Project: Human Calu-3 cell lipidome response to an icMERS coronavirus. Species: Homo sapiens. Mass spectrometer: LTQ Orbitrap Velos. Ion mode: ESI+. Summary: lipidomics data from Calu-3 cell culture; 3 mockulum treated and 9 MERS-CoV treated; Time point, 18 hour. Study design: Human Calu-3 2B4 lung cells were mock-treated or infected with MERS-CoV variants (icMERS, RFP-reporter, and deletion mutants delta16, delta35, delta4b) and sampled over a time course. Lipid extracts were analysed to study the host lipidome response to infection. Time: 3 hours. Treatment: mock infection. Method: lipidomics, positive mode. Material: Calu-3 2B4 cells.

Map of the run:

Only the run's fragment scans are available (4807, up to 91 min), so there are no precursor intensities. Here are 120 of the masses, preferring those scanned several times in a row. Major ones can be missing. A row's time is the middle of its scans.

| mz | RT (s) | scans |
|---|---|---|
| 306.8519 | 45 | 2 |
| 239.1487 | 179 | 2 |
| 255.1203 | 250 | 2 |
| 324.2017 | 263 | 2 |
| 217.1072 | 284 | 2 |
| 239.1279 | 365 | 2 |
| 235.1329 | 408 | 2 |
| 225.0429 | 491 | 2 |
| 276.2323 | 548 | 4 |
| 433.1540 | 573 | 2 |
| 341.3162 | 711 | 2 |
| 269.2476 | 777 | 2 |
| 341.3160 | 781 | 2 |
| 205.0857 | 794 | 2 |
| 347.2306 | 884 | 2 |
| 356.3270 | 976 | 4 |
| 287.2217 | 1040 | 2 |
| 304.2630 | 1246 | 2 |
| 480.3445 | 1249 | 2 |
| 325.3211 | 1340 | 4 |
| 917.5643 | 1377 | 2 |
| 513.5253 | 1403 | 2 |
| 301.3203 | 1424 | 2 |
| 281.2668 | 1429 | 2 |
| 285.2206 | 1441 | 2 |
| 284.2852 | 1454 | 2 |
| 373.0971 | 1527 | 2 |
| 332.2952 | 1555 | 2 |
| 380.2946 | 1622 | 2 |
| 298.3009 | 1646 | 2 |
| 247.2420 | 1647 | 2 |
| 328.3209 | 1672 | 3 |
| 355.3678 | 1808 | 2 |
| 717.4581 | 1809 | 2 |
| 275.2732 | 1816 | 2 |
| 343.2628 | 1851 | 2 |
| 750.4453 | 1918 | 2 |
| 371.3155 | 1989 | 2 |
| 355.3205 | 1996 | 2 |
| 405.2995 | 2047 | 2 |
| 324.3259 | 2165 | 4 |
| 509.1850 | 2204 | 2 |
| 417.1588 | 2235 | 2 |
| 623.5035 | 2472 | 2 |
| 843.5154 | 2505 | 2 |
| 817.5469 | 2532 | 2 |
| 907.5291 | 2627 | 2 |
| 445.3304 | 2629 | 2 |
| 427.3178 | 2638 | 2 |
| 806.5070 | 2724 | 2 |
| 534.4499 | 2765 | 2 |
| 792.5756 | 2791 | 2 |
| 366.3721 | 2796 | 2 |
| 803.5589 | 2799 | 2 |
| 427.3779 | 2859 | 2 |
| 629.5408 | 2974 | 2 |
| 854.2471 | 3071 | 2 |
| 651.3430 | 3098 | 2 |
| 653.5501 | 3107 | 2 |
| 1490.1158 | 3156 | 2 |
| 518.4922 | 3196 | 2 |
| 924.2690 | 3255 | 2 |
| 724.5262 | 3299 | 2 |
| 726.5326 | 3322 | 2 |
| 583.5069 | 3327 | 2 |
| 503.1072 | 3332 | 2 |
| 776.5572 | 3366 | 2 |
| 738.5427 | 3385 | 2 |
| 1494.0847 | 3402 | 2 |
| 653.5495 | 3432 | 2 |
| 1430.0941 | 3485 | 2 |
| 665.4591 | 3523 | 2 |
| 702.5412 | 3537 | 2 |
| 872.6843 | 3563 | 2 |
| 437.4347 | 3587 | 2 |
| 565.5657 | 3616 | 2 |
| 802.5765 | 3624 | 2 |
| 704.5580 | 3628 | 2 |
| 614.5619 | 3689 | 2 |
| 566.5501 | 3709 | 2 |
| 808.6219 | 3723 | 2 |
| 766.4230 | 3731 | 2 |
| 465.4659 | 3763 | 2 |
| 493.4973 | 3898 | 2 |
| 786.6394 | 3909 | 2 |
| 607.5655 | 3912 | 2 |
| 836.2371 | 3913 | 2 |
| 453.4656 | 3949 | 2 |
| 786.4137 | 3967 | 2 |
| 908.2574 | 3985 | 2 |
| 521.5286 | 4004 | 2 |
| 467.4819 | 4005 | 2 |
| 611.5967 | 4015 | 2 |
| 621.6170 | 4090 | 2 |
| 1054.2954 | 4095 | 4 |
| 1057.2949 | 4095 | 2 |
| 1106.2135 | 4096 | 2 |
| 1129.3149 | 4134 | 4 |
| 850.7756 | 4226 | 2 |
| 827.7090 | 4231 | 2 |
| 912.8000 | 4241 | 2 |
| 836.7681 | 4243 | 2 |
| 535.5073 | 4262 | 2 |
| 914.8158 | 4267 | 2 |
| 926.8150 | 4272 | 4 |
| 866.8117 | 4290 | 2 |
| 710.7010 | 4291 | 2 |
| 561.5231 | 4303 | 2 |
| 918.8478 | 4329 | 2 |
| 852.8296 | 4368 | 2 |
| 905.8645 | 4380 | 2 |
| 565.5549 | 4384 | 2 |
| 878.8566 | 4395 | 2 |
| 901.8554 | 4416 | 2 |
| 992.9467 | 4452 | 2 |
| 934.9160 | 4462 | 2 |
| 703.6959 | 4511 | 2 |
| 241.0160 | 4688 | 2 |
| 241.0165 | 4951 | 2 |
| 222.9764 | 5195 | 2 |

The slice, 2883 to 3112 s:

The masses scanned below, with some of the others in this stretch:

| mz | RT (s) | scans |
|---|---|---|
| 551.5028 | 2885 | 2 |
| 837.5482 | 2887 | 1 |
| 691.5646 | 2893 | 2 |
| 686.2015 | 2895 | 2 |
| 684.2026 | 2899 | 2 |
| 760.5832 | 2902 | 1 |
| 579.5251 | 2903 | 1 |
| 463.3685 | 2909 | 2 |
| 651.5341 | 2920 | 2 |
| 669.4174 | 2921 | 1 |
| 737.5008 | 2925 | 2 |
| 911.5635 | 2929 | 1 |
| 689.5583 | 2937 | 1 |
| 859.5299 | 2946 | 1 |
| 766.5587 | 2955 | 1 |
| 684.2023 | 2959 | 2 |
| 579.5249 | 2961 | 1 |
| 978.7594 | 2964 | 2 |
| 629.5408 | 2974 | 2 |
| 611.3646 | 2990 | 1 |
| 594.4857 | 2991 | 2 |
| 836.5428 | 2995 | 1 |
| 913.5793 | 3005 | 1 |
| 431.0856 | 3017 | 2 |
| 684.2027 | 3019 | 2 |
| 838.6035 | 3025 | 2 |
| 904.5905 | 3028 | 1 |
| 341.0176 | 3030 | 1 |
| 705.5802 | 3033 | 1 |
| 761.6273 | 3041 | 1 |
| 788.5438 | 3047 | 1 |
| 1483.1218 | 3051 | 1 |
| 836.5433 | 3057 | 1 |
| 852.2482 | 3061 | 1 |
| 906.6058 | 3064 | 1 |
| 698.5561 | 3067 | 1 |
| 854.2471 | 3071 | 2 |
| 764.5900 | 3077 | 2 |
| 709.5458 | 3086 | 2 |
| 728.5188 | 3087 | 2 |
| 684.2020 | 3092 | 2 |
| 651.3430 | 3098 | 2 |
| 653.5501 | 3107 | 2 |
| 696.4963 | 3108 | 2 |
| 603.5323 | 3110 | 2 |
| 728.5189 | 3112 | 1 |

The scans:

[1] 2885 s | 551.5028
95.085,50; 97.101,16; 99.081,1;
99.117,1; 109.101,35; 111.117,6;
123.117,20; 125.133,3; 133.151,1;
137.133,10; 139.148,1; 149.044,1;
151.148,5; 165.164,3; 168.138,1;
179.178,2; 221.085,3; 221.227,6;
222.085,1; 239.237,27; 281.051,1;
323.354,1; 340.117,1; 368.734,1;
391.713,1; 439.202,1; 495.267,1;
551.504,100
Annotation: Composition C35H67O4+; not identified further.

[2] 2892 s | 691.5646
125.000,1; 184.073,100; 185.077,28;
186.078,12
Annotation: Reads as inorganic or metal-containing ion. This scan alone may not settle the call.

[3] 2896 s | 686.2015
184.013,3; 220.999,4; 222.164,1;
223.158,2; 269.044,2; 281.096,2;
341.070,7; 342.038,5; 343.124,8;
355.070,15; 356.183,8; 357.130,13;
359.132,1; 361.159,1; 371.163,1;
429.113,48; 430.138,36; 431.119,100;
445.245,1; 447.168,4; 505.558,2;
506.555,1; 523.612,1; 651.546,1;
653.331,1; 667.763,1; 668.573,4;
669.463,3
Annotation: Reads as siloxane background ion. This scan alone may not settle the call.

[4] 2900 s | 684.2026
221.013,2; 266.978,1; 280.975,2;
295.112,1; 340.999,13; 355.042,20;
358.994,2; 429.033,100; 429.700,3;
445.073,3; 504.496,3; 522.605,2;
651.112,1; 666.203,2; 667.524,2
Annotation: Reads as siloxane background ion. This scan alone may not settle the call.

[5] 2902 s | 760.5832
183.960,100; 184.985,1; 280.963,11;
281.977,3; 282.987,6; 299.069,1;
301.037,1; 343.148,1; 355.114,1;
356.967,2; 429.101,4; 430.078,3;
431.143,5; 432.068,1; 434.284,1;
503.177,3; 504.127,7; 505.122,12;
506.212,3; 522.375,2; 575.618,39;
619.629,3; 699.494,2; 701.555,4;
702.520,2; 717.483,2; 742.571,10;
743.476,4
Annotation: Ion formula probably C42H83NO8P+. This scan alone may not settle the call. Much of the strong signal is not assigned to this ion.

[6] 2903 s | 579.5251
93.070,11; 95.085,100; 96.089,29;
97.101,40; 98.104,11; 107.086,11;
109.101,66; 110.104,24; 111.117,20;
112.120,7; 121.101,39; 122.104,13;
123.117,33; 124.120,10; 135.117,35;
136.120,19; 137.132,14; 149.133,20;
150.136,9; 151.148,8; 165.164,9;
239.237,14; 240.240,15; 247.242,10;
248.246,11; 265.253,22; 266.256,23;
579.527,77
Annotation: Ion formula probably C37H69O4+.

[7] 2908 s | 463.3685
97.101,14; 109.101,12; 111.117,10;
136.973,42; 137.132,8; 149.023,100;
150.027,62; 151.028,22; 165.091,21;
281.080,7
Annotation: Low-mass fragments fit 111.117 C8H15+, 109.101 C8H13+, 97.101 C7H13+.

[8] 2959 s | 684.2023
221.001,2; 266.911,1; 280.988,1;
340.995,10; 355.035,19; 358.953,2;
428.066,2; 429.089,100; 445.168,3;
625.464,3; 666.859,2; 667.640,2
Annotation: Reads as siloxane background ion. This scan alone may not settle the call.

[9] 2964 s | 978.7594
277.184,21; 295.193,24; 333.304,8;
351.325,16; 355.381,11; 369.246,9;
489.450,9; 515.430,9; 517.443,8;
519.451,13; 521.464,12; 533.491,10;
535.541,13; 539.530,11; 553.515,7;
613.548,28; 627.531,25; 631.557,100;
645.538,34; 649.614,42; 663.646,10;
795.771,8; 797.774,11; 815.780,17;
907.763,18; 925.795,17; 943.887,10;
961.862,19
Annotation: Ion formula probably C57H104NO11+. This scan alone may not settle the call.

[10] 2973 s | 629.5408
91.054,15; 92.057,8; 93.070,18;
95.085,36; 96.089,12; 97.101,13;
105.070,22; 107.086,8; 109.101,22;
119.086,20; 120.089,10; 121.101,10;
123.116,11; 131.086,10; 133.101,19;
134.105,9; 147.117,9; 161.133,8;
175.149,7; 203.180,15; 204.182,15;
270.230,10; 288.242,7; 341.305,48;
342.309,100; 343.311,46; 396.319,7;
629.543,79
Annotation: Ion formula probably C41H71O4+. What was isolated is the M+2 isotope of that ion.

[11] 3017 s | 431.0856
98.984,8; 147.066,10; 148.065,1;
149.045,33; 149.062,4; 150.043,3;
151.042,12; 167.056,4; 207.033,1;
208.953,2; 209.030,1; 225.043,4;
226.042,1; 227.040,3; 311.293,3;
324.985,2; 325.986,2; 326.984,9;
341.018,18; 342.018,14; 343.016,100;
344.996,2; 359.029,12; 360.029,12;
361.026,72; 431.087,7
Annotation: Reads as metal adduct ion.

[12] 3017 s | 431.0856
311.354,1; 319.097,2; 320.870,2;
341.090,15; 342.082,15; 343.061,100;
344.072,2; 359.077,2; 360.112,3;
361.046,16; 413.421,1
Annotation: Ranked ion formulas (unconfirmed): C15H19N4O9S+, score 0.20.

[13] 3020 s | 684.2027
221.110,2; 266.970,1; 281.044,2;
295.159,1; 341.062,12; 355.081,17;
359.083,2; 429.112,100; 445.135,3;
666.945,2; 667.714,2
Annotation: Reads as siloxane background ion. This scan alone may not settle the call.

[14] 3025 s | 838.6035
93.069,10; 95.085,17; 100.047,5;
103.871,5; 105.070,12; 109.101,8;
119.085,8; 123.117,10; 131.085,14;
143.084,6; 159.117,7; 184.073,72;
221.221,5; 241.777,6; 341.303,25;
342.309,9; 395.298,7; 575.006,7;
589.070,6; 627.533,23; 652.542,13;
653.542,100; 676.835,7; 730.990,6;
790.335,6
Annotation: Low-mass fragments fit 131.085 C10H11+, 123.117 C9H15+, 105.070 C8H9+, 95.085 C7H11+, 93.069 C7H9+.

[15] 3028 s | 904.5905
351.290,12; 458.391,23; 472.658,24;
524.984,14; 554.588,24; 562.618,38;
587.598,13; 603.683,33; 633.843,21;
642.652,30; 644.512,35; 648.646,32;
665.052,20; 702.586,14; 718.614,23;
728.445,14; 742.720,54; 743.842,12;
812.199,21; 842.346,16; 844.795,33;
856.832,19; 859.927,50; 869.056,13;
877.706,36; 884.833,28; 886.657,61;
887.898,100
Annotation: Ion formula probably C47H87NO13P+.

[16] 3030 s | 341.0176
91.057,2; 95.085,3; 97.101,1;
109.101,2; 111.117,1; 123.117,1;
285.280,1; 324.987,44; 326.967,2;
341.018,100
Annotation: Ranked ion formulas (unconfirmed): C14H14ClN2O2S2+, score 0.52. Top candidate: [M+H]+ of C14H13ClN2O2S2. Low-mass fragments fit 109.101 C8H13+, 95.085 C7H11+.

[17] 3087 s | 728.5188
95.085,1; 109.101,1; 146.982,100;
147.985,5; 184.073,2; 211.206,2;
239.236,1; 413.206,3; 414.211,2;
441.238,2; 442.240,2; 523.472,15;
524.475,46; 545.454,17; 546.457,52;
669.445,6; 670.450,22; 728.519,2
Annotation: C38H76NNaO8P+; most likely C38H76NO8P as [M+Na]+. No structure assigned. Likely class: Glycerophospholipids.

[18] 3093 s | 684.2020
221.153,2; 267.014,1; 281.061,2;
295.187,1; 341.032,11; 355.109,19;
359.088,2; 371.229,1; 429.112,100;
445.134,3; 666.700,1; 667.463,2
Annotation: Reads as siloxane background ion. This scan alone may not settle the call.

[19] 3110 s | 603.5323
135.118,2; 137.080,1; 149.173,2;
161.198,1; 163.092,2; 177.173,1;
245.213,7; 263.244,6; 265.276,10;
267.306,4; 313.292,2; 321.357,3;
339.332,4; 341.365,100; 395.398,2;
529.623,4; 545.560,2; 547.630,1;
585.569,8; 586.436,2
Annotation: Composition C39H71O4+; not identified further. This scan alone may not settle the call.

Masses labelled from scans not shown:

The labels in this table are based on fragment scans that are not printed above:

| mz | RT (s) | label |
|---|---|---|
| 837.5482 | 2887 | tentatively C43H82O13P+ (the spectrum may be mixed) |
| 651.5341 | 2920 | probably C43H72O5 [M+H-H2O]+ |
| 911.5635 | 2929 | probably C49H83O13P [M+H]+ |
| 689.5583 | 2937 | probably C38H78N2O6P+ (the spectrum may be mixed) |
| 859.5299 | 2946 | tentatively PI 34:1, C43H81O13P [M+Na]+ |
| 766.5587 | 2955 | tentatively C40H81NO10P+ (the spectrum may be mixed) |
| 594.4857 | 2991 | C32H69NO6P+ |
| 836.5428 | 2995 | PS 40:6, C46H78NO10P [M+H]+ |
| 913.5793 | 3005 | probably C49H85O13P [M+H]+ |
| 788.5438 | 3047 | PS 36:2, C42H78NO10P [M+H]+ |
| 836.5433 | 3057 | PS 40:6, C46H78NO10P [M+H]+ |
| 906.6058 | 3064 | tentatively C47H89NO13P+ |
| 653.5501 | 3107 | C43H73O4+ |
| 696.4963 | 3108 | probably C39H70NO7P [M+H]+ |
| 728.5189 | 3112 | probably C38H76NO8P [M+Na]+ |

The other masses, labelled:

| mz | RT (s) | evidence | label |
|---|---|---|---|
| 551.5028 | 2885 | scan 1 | C35H67O4+ |
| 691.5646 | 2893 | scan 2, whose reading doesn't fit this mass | unlabelled |
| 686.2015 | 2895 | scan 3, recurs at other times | probably a siloxane background ion (perhaps background, or a peak's tail) |
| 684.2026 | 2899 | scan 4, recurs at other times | probably a siloxane background ion (perhaps background, or a peak's tail) |
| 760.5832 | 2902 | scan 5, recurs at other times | tentatively C42H83NO8P+ (the spectrum may be mixed) (perhaps background, or a peak's tail) |
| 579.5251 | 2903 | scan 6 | perhaps an isotope peak of C37H69O4+ |
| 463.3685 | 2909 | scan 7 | unlabelled |
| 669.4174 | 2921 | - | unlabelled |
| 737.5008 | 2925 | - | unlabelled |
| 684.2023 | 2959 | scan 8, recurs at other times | probably a siloxane background ion (perhaps background, or a peak's tail) |
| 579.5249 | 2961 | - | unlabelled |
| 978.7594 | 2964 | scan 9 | tentatively C57H104NO11+ |
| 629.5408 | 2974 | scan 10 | perhaps an isotope peak of C41H71O4+ |
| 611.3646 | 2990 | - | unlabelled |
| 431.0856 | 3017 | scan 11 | probably a metal adduct ion |
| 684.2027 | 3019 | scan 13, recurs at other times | probably a siloxane background ion (perhaps background, or a peak's tail) |
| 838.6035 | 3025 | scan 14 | unlabelled |
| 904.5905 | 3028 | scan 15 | tentatively C47H87NO13P+ |
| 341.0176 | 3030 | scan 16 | unlabelled |
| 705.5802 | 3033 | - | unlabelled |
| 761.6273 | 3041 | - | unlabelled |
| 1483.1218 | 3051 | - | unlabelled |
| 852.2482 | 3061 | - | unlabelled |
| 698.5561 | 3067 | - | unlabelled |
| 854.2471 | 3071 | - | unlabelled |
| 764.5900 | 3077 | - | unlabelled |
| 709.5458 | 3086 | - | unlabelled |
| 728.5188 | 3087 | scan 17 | probably C38H76NO8P [M+Na]+ |
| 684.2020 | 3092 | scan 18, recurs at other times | probably a siloxane background ion (perhaps background, or a peak's tail) |
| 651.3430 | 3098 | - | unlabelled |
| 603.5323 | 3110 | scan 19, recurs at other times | probably C39H71O4+ (perhaps background, or a peak's tail) |